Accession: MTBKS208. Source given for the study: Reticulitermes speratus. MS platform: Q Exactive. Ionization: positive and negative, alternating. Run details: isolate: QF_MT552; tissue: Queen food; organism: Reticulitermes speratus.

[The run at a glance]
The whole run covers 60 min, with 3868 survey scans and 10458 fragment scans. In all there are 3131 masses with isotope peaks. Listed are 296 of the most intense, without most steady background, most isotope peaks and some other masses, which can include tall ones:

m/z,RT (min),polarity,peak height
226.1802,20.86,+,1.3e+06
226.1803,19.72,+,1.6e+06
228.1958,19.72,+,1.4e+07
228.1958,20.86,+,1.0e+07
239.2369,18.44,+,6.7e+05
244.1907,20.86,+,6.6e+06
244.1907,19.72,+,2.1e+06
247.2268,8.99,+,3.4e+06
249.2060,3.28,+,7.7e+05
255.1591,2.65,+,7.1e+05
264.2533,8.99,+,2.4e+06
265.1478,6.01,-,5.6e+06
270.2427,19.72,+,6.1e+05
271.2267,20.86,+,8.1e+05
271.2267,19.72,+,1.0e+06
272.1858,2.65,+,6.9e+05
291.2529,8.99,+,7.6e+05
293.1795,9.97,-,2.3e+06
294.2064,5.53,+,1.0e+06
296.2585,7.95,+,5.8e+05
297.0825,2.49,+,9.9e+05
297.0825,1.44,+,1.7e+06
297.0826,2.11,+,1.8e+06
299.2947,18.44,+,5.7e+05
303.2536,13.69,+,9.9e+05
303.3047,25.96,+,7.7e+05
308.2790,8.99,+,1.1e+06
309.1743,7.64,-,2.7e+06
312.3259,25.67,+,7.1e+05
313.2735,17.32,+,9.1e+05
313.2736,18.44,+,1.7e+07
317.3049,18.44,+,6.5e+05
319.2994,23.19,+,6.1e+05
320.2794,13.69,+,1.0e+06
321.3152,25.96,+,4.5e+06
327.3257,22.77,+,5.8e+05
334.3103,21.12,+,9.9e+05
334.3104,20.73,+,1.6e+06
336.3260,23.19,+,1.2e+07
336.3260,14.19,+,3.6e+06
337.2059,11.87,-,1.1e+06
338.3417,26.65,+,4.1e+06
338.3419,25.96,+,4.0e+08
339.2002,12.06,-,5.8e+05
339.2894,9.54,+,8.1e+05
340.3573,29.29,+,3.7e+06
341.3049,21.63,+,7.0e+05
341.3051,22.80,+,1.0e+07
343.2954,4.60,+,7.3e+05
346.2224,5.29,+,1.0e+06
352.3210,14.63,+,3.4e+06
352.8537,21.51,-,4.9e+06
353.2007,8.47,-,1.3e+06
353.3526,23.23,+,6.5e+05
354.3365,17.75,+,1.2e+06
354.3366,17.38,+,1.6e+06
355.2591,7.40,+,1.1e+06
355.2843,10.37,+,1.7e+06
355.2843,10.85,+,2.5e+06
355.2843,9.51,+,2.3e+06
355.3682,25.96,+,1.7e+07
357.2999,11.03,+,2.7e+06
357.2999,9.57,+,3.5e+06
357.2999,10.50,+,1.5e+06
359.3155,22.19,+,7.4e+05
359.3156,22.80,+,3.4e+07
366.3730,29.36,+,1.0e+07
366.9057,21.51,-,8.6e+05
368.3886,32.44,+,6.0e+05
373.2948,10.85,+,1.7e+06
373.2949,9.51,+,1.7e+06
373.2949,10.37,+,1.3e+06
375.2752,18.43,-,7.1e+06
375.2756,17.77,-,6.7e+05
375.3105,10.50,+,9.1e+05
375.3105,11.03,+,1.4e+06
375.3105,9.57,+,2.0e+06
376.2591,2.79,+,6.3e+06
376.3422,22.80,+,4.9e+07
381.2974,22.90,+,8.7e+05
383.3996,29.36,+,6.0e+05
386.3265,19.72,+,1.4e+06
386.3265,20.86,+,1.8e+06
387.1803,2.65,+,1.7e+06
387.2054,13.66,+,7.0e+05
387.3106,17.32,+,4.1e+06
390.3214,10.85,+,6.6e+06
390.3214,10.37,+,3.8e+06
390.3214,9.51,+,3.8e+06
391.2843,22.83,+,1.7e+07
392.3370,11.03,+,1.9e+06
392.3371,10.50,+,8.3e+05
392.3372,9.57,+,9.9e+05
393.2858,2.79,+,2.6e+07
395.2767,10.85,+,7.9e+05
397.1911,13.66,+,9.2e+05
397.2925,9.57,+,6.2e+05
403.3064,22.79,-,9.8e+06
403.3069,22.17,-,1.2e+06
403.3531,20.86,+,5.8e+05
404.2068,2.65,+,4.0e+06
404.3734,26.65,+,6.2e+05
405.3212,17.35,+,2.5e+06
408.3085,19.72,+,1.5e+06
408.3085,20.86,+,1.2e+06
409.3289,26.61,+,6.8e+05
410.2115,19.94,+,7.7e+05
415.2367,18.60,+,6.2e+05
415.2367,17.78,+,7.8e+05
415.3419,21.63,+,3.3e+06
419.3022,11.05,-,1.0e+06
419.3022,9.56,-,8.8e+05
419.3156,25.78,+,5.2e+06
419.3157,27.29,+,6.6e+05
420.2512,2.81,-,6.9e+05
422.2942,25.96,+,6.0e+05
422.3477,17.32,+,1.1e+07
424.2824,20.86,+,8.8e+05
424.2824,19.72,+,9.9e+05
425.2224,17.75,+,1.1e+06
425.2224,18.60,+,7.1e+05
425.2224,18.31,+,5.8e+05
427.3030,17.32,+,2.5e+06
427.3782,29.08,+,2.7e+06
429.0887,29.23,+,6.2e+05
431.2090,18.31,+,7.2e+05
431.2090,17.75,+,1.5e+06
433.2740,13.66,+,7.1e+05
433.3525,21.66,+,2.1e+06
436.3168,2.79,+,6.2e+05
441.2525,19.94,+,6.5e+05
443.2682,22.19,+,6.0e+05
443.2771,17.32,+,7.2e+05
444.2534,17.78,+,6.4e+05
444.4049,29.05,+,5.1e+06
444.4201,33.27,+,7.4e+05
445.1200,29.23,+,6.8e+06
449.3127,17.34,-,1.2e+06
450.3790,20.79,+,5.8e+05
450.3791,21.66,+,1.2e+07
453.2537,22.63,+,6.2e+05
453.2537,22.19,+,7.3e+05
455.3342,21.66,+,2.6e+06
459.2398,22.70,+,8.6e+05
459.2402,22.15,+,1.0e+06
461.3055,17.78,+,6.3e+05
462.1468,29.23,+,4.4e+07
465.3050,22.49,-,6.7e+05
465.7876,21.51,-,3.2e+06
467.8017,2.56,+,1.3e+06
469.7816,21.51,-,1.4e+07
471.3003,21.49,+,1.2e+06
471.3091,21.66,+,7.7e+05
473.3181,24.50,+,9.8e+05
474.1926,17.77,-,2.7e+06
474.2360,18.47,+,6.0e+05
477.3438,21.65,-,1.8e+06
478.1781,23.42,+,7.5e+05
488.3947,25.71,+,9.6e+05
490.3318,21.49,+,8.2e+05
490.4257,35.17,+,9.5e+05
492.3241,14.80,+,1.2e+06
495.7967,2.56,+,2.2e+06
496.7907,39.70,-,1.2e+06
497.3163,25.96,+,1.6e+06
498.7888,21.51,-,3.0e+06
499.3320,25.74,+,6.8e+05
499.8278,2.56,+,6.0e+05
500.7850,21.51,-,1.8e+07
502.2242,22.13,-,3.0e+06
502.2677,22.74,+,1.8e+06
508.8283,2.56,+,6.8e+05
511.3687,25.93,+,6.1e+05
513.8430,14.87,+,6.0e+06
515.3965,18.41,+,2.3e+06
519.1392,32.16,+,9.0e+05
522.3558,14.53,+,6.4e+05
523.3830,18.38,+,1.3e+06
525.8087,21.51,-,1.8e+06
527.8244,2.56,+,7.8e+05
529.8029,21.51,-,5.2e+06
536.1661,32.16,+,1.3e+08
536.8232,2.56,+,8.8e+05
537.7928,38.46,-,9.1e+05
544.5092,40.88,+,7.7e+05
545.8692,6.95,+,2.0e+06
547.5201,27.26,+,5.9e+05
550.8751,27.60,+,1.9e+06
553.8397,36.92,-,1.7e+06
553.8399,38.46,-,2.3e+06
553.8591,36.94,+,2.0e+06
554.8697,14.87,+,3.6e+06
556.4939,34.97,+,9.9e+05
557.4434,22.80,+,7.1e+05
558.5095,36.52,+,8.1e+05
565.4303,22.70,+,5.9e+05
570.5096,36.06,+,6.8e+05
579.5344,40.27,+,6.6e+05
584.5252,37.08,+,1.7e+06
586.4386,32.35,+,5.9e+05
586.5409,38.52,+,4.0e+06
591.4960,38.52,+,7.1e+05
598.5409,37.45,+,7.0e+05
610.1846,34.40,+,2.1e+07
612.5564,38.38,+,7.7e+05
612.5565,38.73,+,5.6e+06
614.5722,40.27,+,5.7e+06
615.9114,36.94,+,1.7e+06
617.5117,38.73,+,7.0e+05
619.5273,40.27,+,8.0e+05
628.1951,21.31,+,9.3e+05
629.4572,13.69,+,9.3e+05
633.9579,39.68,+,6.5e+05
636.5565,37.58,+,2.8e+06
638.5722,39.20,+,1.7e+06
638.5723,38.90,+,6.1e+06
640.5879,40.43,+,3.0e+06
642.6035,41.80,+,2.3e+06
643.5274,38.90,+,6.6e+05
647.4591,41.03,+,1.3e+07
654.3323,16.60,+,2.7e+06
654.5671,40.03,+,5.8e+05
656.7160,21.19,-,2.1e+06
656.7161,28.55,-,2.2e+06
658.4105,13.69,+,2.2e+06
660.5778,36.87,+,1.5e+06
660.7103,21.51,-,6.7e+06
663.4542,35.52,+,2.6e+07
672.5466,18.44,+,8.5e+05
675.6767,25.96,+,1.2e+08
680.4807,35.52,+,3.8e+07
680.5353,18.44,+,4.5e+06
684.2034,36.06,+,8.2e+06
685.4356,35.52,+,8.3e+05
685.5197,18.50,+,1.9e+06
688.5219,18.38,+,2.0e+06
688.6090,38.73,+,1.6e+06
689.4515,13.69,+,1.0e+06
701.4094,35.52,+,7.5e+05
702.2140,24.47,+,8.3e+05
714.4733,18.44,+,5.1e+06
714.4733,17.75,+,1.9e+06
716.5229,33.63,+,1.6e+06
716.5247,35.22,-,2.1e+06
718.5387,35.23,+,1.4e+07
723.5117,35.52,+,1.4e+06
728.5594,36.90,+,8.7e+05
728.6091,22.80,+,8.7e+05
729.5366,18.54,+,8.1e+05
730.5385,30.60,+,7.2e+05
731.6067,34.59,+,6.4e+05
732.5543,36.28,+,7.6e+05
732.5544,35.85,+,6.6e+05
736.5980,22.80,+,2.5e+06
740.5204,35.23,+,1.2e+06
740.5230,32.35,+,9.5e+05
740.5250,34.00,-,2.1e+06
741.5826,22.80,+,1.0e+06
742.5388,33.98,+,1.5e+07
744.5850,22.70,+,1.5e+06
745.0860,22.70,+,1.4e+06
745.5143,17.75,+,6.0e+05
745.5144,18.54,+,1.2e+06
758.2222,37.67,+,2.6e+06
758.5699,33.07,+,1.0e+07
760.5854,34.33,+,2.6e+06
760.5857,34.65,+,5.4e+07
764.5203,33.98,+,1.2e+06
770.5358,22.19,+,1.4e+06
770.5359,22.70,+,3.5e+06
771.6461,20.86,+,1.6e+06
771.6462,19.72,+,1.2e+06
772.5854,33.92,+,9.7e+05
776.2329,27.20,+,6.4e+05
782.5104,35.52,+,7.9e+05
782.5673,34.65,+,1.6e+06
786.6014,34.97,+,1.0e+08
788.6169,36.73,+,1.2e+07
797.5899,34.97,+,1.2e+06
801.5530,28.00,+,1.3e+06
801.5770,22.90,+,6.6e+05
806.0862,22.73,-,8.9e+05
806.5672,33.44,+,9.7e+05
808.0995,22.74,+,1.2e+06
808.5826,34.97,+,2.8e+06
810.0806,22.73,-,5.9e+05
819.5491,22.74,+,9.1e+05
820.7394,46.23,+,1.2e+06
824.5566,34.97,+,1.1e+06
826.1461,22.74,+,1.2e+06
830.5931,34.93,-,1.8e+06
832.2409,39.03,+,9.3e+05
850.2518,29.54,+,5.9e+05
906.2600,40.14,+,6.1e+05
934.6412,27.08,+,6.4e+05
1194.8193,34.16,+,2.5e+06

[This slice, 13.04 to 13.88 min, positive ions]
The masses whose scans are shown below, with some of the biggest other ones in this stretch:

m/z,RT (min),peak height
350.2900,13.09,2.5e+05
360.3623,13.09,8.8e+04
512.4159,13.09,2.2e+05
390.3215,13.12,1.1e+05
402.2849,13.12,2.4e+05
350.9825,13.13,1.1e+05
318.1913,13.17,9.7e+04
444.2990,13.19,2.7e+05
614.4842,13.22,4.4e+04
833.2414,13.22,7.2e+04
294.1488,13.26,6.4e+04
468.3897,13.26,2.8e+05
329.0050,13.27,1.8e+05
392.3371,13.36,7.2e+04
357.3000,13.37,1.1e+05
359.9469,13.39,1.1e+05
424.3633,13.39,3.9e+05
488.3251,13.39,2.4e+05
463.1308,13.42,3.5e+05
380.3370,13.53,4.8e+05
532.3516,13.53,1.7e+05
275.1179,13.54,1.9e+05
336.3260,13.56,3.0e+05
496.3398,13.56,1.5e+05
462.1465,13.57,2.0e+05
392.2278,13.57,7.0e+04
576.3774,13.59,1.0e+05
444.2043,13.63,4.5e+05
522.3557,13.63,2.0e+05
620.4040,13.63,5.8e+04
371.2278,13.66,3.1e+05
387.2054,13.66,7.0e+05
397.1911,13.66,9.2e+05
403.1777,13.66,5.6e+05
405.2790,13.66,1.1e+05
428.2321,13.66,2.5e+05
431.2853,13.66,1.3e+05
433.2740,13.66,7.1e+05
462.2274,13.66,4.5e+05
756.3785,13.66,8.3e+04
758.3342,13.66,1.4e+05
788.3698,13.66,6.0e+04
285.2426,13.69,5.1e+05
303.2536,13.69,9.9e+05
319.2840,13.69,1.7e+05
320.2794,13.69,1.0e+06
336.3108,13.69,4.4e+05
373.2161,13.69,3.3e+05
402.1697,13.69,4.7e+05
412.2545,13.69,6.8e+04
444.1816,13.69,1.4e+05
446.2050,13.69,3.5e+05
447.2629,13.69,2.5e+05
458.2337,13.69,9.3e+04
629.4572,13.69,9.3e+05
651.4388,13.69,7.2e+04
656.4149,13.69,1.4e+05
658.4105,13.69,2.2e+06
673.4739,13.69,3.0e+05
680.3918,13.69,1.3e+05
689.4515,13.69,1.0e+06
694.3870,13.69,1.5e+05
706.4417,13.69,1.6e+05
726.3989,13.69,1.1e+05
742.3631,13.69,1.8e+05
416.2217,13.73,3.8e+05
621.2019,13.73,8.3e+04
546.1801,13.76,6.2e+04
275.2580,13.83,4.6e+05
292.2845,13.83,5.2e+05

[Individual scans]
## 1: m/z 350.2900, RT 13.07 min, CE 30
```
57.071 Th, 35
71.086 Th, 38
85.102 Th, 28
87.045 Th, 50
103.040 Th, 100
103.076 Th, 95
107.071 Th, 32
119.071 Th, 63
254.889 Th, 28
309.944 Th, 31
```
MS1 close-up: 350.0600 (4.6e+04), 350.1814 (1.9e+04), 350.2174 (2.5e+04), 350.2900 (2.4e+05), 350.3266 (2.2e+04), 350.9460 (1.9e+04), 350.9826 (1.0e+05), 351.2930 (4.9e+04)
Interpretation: C18H40NO5+; most likely C18H36O5 as [M+NH4]+. No structure assigned.

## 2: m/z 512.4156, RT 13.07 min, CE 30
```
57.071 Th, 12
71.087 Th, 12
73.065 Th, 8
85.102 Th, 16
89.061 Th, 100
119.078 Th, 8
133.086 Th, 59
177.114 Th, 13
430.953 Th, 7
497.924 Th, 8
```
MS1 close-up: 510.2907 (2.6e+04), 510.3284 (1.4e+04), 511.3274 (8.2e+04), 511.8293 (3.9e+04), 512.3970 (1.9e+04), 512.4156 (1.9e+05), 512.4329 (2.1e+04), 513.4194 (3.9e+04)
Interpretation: C26H58NO8+; most likely C26H54O8 as [M+NH4]+. No structure assigned. Likely class: Organooxygen compounds.
Ranked candidates for C26H54O8 [M+NH4]+: 0.32 Dodecylheptaglycol, CCCCCCCCCCCCOCCOCCOCCOCCOCCOCCOCCO; 0.04 CCCCCCCCCCC(C)OCCOCCOCCOCCOCCOCCOCCO (in silico); 0.64 none of these

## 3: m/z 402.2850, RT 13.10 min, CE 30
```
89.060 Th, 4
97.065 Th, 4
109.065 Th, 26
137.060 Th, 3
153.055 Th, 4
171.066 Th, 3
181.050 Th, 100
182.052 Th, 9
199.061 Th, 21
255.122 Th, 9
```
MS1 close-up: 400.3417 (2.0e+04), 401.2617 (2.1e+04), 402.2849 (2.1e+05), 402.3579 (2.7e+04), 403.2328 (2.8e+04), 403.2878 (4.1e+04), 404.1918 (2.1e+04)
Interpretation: C21H40NO6+; most likely C21H36O6 as [M+NH4]+. No structure assigned.
Ranked candidates for C21H36O6 [M+NH4]+: 0.22 tributyl cyclohexane-1,2,4-tricarboxylate, CCCCOC(=O)C1CCC(C(=O)OCCCC)C(C(=O)OCCCC)C1; 0.13 tributyl cyclohexane-1,2,3-tricarboxylate, CCCCOC(=O)C1CCCC(C(=O)OCCCC)C1C(=O)OCCCC; 0.11 tributyl cyclohexane-1,3,5-tricarboxylate, CCCCOC(=O)C1CC(C(=O)OCCCC)CC(C(=O)OCCCC)C1; 0.09 tris(2-methylpropyl) cyclohexane-1,2,3-tricarboxylate, CC(C)COC(=O)C1CCCC(C(=O)OCC(C)C)C1C(=O)OCC(C)C; 0.07 tris(2-methylpropyl) cyclohexane-1,3,5-tricarboxylate, CC(C)COC(=O)C1CC(C(=O)OCC(C)C)CC(C(=O)OCC(C)C)C1; 0.38 none of these

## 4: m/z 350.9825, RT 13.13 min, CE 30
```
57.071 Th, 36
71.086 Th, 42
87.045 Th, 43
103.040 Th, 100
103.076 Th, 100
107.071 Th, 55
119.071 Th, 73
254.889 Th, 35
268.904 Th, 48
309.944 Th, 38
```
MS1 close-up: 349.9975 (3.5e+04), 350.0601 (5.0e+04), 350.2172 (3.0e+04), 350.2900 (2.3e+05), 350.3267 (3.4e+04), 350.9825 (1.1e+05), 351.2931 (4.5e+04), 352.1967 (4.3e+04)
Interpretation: Tentative formulas, best first: C10H12BrN2O7+, score 0.40. The spectrum may be mixed.

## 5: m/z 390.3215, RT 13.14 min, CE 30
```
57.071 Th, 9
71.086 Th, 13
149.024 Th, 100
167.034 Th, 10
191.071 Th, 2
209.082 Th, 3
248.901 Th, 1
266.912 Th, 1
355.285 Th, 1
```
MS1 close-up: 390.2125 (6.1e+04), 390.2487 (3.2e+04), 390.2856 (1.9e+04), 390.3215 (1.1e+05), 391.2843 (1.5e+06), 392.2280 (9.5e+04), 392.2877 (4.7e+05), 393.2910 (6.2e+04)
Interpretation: C21H44NO5+; most likely C21H40O5 as [M+NH4]+. No structure assigned. The spectrum may be mixed.

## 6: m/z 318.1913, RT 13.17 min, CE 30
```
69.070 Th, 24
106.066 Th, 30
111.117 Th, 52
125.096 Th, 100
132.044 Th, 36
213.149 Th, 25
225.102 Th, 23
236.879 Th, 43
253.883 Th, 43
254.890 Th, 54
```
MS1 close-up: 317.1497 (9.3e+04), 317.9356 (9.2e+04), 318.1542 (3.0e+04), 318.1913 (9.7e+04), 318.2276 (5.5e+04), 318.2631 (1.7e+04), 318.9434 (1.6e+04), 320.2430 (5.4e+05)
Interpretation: Ion formula probably C15H28NO6+. A better scan would help confirm this. The spectrum may be mixed.

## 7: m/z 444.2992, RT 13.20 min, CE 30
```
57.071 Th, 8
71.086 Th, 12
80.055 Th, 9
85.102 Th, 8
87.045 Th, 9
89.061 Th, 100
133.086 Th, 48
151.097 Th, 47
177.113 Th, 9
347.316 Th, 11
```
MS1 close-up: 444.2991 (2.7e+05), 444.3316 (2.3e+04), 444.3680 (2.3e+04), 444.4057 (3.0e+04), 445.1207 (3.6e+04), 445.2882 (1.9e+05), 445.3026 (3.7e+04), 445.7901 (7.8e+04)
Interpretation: Tentatively 2-[2-(2-tetradecoxyethoxy)ethoxy]ethyl hydrogen sulfate, CCCCCCCCCCCCCCOCCOCCOCCOS(=O)(=O)O or a related isomer (C20H42O7S, [M+NH4]+).

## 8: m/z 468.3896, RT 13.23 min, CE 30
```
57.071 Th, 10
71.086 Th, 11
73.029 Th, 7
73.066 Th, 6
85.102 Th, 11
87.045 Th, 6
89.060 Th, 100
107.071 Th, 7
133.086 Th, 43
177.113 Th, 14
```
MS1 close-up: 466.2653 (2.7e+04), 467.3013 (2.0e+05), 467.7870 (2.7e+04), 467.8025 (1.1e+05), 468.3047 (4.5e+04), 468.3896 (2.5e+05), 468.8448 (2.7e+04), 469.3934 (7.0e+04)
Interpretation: C24H54NO7+; most likely C24H50O7 as [M+NH4]+. No structure assigned. Likely class: Organooxygen compounds.
Ranked candidates for C24H50O7 [M+NH4]+: 0.15 Hexaethylene glycol monododecyl ether, CCCCCCCCCCCCOCCOCCOCCOCCOCCOCCO; 0.05 CCCCCCCCCCC(C)OCCOCCOCCOCCOCCOCCO (in silico); 0.04 CCCCCCCC(CCCC)OCCOCCOCCOCCOCCOCCO; 0.76 none of these

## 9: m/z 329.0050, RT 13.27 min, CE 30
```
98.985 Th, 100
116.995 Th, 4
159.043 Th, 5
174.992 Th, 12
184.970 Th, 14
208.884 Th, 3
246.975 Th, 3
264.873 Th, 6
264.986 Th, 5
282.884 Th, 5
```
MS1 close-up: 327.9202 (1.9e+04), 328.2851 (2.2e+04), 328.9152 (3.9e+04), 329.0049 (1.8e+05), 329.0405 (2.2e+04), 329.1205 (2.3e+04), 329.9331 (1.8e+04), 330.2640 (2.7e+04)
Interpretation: Likely inorganic or metal-containing ion. A better scan would help confirm this.

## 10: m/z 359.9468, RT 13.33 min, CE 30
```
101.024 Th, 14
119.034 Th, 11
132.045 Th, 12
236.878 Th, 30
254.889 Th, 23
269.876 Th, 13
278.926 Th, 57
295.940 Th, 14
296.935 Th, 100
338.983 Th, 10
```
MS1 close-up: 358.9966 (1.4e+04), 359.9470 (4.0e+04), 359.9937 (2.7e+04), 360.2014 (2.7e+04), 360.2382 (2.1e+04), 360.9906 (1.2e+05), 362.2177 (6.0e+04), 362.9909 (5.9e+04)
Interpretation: Likely inorganic or metal-containing ion. The spectrum may be mixed.

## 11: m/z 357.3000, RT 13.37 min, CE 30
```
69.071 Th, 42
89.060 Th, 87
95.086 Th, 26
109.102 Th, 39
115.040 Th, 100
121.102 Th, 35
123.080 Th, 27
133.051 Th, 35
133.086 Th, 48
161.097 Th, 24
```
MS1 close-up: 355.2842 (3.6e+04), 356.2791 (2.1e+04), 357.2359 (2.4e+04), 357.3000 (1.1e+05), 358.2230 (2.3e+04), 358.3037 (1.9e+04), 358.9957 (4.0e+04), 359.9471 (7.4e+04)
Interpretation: C21H41O4+; most likely C21H40O4 as [M+H]+. No structure assigned.

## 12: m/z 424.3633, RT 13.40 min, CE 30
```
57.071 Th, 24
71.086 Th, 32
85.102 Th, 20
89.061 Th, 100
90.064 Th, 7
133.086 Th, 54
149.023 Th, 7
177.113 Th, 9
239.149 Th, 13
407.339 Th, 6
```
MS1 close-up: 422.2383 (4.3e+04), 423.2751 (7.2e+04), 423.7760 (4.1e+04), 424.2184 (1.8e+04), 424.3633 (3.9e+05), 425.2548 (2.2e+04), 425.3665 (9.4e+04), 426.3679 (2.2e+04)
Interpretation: Tentatively Laureth-5, CCCCCCCCCCCCOCCOCCOCCOCCOCCO or a related isomer (C22H46O6, [M+NH4]+). Likely class: Organooxygen compounds.

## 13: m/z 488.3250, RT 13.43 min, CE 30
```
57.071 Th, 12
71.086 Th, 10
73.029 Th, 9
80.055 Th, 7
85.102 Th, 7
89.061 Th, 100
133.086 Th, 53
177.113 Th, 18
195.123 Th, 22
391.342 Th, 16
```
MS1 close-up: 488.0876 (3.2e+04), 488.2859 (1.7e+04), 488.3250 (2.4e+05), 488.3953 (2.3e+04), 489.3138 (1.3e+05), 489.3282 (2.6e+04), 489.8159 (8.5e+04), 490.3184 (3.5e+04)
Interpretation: Tentatively CCCCCCCCCCCCCCOCCOCCOCCOCCOS(=O)(=O)O or a related isomer (C22H46O8S, [M+NH4]+). Likely class: Organic sulfuric acids and derivatives.

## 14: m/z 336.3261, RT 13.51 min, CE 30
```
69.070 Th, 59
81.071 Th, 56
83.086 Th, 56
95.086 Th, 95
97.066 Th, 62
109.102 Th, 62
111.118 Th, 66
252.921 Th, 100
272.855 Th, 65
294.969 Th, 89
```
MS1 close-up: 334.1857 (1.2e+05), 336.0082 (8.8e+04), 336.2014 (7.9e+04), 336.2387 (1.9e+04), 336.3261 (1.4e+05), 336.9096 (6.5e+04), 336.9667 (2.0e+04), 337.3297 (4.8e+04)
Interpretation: Ion formula probably C22H42NO+. A better scan would help confirm this. Some main peaks are unassigned, so the spectrum may be mixed. The spectrum may be mixed.

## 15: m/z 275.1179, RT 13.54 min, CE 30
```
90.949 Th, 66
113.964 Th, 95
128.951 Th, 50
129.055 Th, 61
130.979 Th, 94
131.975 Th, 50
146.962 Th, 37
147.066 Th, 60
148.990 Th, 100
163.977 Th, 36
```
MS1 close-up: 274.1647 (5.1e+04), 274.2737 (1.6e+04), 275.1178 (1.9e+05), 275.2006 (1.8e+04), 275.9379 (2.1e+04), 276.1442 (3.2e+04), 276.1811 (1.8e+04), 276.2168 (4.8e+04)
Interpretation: Likely iron adduct ion: FeC11H25NO3+.

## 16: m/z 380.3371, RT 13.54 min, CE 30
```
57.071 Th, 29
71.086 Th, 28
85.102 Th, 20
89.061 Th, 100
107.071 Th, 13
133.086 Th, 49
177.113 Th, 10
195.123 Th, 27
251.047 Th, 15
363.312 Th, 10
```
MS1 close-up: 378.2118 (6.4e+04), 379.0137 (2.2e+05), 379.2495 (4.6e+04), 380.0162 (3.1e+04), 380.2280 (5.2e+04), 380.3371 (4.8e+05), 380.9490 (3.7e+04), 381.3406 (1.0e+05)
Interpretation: Mass differences fit NH3 to 363.312. Likely 3,6,9,12-Tetraoxatetracosan-1-ol, CCCCCCCCCCCCOCCOCCOCCOCCO or a close isomer (C20H42O5, [M+NH4]+). Likely class: Organooxygen compounds.

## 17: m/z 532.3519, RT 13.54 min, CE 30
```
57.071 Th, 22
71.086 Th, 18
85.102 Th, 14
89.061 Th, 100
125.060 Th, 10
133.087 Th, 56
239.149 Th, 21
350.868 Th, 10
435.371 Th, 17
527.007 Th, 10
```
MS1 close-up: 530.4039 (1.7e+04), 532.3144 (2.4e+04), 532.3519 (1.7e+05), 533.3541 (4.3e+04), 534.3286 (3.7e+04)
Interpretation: Tentatively CCCCCCCCCCCCCCOCCOCCOCCOCCOCCOS(=O)(=O)O or a related isomer (C24H50O9S, [M+NH4]+). Likely class: Organic sulfuric acids and derivatives.

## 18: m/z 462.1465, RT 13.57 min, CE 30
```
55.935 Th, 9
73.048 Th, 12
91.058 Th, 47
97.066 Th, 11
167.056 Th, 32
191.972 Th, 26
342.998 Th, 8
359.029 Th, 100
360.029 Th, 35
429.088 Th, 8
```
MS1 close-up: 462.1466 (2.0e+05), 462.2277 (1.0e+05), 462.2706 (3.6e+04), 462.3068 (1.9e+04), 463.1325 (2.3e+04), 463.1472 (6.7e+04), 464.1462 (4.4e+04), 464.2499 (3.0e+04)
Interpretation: Likely siloxane background ion.

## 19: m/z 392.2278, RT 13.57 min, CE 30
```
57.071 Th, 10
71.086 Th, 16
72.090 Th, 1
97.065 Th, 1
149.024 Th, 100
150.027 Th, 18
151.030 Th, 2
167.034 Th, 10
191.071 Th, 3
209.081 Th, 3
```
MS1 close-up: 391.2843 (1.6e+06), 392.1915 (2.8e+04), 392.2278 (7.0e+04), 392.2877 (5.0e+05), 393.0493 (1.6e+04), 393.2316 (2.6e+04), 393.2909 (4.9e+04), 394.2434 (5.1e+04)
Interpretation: Ion formula probably C18H34NO8+. This spectrum alone may not be enough to confirm it. The spectrum may be mixed.

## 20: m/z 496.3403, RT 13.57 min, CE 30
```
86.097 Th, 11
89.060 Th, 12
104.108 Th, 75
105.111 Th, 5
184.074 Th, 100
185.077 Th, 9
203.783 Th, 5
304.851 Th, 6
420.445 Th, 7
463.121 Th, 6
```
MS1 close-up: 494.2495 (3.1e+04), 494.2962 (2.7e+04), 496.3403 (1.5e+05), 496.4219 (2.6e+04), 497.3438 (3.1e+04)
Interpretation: LPC 16:0, C24H50NO7P, [M+H]+; lysophosphatidylcholine by its class-specific fragments. The spectrum gives chain length, not branching or attachment site.

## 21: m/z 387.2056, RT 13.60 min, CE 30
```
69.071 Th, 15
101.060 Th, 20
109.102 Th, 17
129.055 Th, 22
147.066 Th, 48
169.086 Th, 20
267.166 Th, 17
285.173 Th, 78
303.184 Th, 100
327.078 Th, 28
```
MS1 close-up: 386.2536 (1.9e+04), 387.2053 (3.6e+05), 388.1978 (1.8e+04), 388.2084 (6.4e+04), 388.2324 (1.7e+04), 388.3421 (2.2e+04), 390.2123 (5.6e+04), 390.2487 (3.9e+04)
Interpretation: No annotation.

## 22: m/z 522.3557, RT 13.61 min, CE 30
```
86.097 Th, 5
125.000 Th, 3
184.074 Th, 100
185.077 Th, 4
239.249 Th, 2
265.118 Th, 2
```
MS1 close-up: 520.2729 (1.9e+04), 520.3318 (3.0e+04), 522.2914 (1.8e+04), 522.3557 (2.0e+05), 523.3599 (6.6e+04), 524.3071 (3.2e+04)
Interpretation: Composition C26H53NO7P+; not identified further. Likely class: Glycerophospholipids.

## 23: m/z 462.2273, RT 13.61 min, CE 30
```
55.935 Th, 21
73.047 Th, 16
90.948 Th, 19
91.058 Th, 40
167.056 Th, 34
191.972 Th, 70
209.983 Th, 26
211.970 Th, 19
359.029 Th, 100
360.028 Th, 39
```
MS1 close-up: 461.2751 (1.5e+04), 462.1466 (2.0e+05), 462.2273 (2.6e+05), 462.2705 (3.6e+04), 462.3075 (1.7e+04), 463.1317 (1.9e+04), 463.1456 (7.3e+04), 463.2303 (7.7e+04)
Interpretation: No annotation.

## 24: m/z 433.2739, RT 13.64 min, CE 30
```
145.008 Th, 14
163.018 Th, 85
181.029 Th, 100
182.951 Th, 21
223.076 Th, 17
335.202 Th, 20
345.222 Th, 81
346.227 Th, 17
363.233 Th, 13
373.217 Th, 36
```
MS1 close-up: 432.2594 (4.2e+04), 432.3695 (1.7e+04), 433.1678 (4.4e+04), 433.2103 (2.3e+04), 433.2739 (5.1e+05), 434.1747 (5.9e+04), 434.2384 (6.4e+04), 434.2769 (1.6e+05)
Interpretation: The ion is best explained as C29H37O3+.

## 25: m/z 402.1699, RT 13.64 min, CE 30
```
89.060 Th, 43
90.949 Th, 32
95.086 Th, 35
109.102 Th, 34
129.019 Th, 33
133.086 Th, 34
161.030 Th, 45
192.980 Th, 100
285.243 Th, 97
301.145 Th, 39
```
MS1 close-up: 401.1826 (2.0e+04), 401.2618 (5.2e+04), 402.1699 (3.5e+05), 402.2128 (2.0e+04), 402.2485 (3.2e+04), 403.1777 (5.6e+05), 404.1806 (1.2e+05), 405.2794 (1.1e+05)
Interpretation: Unassigned.

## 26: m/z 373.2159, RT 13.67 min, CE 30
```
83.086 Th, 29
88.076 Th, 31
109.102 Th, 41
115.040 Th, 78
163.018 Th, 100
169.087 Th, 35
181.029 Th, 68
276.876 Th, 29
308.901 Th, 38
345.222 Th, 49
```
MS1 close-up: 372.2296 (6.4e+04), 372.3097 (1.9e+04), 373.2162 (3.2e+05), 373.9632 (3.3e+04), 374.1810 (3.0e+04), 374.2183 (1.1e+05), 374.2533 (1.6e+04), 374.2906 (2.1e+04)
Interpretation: Comes out with scan 24, which has this ion among its fragments, so it may be a piece broken off in the ion source. Going by this scan only: Mass differences fit CO to 345.222. Tentative formulas, best first: C18H33N2O4S+, score 0.29.

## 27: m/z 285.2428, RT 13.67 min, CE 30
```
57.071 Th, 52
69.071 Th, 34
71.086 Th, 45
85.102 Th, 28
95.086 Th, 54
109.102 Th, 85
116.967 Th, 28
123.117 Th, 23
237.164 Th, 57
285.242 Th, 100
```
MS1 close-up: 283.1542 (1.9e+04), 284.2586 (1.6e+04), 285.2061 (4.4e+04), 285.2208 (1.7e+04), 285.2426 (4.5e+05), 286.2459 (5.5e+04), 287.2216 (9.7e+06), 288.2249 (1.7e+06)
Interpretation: Not annotated.

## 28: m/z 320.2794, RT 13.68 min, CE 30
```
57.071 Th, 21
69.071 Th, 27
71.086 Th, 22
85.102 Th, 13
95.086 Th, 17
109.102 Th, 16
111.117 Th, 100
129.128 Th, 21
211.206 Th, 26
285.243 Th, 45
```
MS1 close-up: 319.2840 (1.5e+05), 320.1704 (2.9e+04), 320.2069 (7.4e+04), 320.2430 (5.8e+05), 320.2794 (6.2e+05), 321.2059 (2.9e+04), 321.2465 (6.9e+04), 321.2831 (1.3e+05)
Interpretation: C17H38NO4+; most likely C17H34O4 as [M+NH4]+. No structure assigned.

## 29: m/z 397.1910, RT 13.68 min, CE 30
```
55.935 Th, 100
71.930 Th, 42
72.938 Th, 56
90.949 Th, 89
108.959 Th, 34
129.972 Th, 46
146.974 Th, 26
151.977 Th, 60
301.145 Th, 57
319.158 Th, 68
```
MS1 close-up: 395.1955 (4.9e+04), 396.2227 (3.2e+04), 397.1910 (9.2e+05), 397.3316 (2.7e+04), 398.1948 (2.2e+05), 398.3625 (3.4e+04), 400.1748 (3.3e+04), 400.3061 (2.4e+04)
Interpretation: Likely iron adduct ion: FeC16H38N2O3Cl+.

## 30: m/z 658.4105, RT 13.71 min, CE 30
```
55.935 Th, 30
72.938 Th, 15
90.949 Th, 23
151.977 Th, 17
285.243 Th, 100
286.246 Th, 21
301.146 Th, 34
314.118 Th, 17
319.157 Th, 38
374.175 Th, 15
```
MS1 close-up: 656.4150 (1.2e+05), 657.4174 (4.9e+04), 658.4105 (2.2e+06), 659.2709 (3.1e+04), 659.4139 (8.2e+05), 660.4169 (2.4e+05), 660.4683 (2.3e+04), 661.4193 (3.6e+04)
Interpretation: No annotation.

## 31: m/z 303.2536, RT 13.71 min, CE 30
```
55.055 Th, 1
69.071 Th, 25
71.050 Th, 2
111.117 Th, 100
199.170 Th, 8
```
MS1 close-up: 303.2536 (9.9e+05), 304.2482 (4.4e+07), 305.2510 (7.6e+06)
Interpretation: Appears at about the same time as scan 28, and the two masses fit one molecule, C17H34O4, as [M+NH4]+ there and [M+H]+ here. That would make the ion C17H35O4+.

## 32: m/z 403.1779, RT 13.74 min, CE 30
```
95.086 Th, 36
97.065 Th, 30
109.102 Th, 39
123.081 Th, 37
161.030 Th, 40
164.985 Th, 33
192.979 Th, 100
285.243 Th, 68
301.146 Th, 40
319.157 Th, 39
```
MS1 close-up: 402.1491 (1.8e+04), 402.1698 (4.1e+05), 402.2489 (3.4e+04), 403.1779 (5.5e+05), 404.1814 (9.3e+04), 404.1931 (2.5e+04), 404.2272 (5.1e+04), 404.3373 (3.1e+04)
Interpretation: No confident match or formula.

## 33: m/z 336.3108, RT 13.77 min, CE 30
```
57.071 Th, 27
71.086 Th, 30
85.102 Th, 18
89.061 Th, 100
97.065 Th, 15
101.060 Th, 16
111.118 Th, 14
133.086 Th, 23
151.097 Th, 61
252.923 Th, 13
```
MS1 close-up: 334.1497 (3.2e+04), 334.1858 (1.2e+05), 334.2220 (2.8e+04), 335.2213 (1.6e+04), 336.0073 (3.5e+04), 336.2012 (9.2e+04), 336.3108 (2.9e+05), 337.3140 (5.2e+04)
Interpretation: Likely Triethylene Glycol Monododecyl Ether, CCCCCCCCCCCCOCCOCCOCCO or a close isomer (C18H38O4, [M+NH4]+). Likely class: Organooxygen compounds.

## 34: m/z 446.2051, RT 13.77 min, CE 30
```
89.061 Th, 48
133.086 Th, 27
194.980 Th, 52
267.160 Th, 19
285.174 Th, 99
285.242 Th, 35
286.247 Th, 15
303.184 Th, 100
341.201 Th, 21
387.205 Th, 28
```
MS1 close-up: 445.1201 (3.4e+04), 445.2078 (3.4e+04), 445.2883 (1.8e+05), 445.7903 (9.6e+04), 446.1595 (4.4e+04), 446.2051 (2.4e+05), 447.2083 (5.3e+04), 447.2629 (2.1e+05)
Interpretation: Tentative formulas, best first: C19H33N3O7P+, score 0.34. The spectrum may be mixed.

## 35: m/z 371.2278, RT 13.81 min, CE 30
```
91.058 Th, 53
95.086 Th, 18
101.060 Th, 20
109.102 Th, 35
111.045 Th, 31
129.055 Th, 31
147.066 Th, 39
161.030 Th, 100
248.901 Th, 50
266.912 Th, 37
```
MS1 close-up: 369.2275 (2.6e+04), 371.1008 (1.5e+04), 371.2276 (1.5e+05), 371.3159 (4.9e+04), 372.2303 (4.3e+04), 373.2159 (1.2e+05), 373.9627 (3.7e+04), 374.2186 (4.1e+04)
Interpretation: Unassigned.

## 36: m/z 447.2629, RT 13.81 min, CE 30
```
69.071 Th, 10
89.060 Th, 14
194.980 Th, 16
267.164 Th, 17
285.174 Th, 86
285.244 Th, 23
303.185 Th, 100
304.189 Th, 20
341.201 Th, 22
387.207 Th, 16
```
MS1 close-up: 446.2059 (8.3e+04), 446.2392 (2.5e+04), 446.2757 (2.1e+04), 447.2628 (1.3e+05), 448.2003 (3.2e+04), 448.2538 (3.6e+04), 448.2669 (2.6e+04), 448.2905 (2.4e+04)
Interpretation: No confident match or formula.

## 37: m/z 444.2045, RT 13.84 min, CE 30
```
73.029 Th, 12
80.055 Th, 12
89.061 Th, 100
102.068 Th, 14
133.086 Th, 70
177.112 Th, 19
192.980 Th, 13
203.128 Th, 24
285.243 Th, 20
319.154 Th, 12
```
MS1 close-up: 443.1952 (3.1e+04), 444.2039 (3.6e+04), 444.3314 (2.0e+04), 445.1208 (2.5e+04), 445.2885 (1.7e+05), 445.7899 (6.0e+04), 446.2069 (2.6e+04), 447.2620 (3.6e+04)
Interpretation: Unknown.

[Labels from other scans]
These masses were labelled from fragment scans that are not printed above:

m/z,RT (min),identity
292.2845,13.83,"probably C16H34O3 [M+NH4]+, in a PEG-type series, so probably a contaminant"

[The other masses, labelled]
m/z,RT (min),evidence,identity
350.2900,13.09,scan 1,"probably C18H36O5 [M+NH4]+, in a PEG-type series, so probably a contaminant"
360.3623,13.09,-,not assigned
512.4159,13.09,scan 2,"probably C26H54O8 [M+NH4]+, in a PEG-type series, so probably a contaminant"
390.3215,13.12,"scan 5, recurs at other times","probably C21H40O5 [M+NH4]+ (the spectrum may be mixed) (perhaps background, or a peak's tail)"
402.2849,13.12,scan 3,probably C21H36O6 [M+NH4]+
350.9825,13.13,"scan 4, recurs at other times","not assigned (perhaps background, or a peak's tail)"
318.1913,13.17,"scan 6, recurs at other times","tentatively C15H28NO6+ (the spectrum may be mixed) (perhaps background, or a peak's tail)"
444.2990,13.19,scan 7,"tentatively 2-[2-(2-tetradecoxyethoxy)ethoxy]ethyl hydrogen sulfate or an isomer, C20H42O7S [M+NH4]+, usually a lab contaminant"
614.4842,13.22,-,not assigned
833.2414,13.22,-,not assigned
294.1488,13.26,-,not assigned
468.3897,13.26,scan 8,"probably C24H50O7 [M+NH4]+, in a PEG-type series, so probably a contaminant"
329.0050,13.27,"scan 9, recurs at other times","probably an inorganic or metal-containing ion (perhaps background, or a peak's tail)"
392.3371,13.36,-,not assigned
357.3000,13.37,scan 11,probably C21H40O4 [M+H]+
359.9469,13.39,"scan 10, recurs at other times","probably an inorganic or metal-containing ion (perhaps background, or a peak's tail)"
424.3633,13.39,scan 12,"tentatively Laureth-5 or an isomer, C22H46O6 [M+NH4]+, usually a lab contaminant"
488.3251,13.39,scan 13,"tentatively CCCCCCCCCCCCCCOCCOCCOCCOCCOS(=O)(=O)O or an isomer, C22H46O8S [M+NH4]+, usually a lab contaminant"
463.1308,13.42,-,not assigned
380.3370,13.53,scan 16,"likely 3,6,9,12-Tetraoxatetracosan-1-ol or an isomer, C20H42O5 [M+NH4]+, usually a lab contaminant"
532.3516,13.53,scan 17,"tentatively CCCCCCCCCCCCCCOCCOCCOCCOCCOCCOS(=O)(=O)O or an isomer, C24H50O9S [M+NH4]+, usually a lab contaminant"
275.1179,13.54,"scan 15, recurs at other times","probably an iron adduct ion (perhaps background, or a peak's tail)"
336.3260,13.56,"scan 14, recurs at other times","tentatively C22H42NO+ (the spectrum may be mixed) (perhaps background, or a peak's tail)"
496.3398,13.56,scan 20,"LPC 16:0, C24H50NO7P [M+H]+"
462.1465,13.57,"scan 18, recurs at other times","probably a siloxane background ion (perhaps background, or a peak's tail)"
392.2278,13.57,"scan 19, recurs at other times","tentatively C18H34NO8+ (the spectrum may be mixed) (perhaps background, or a peak's tail)"
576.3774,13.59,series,"likely an ethoxylated polymer, in a series with steps of C2H4O"
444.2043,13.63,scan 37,not assigned
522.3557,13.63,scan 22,C26H53NO7P+
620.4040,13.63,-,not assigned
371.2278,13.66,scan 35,not assigned
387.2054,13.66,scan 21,not assigned
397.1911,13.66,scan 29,probably an iron adduct ion
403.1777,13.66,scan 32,not assigned
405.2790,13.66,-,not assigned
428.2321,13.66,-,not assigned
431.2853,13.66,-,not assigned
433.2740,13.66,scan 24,C29H37O3+
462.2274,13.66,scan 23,not assigned
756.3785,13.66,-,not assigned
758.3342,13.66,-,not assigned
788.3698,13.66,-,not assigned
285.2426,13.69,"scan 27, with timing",probably [M+H-H2O]+ of the molecule that gives 320.2794 (C17H34O4)
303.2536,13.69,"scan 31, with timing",probably [M+H]+ of the molecule that gives 320.2794 (C17H34O4)
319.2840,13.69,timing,"probably [M+H]+ of the molecule that gives 336.3108 (likely Triethylene Glycol Monododecyl Ether or an isomer), usually a lab contaminant"
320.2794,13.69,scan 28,probably C17H34O4 [M+NH4]+
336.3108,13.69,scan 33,"likely Triethylene Glycol Monododecyl Ether or an isomer, C18H38O4 [M+NH4]+, usually a lab contaminant"
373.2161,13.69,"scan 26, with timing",probably an in-source fragment of the molecule that gives 433.2740 (C29H37O3+)
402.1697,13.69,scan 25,not assigned
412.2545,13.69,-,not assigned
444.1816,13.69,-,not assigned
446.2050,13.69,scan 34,not assigned
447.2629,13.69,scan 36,not assigned
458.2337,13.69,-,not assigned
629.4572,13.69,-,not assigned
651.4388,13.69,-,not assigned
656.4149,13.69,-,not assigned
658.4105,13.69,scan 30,not assigned
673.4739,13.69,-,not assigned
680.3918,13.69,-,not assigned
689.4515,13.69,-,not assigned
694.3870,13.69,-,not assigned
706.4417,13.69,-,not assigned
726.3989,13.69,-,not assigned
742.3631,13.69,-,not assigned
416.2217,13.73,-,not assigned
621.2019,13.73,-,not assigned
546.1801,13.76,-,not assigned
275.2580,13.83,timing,"probably [M+H]+ of the molecule that gives 292.2845 (C16H34O3), in a PEG-type series, so probably a contaminant"

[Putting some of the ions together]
- At 13.69 min, 2 masses probably come from one molecule, likely Triethylene Glycol Monododecyl Ether or an isomer (C18H38O4), usually a lab contaminant: 336.3108 [M+NH4]+ and 319.2840 [M+H]+.
- At 13.69 min, 3 masses probably come from one molecule, C17H34O4: 320.2794 [M+NH4]+, 303.2536 [M+H]+ and 285.2426 [M+H-H2O]+.
- At 13.83 min, 2 masses probably come from one molecule, C16H34O3, in a PEG-type series, so probably a contaminant: 292.2845 [M+NH4]+ and 275.2580 [M+H]+.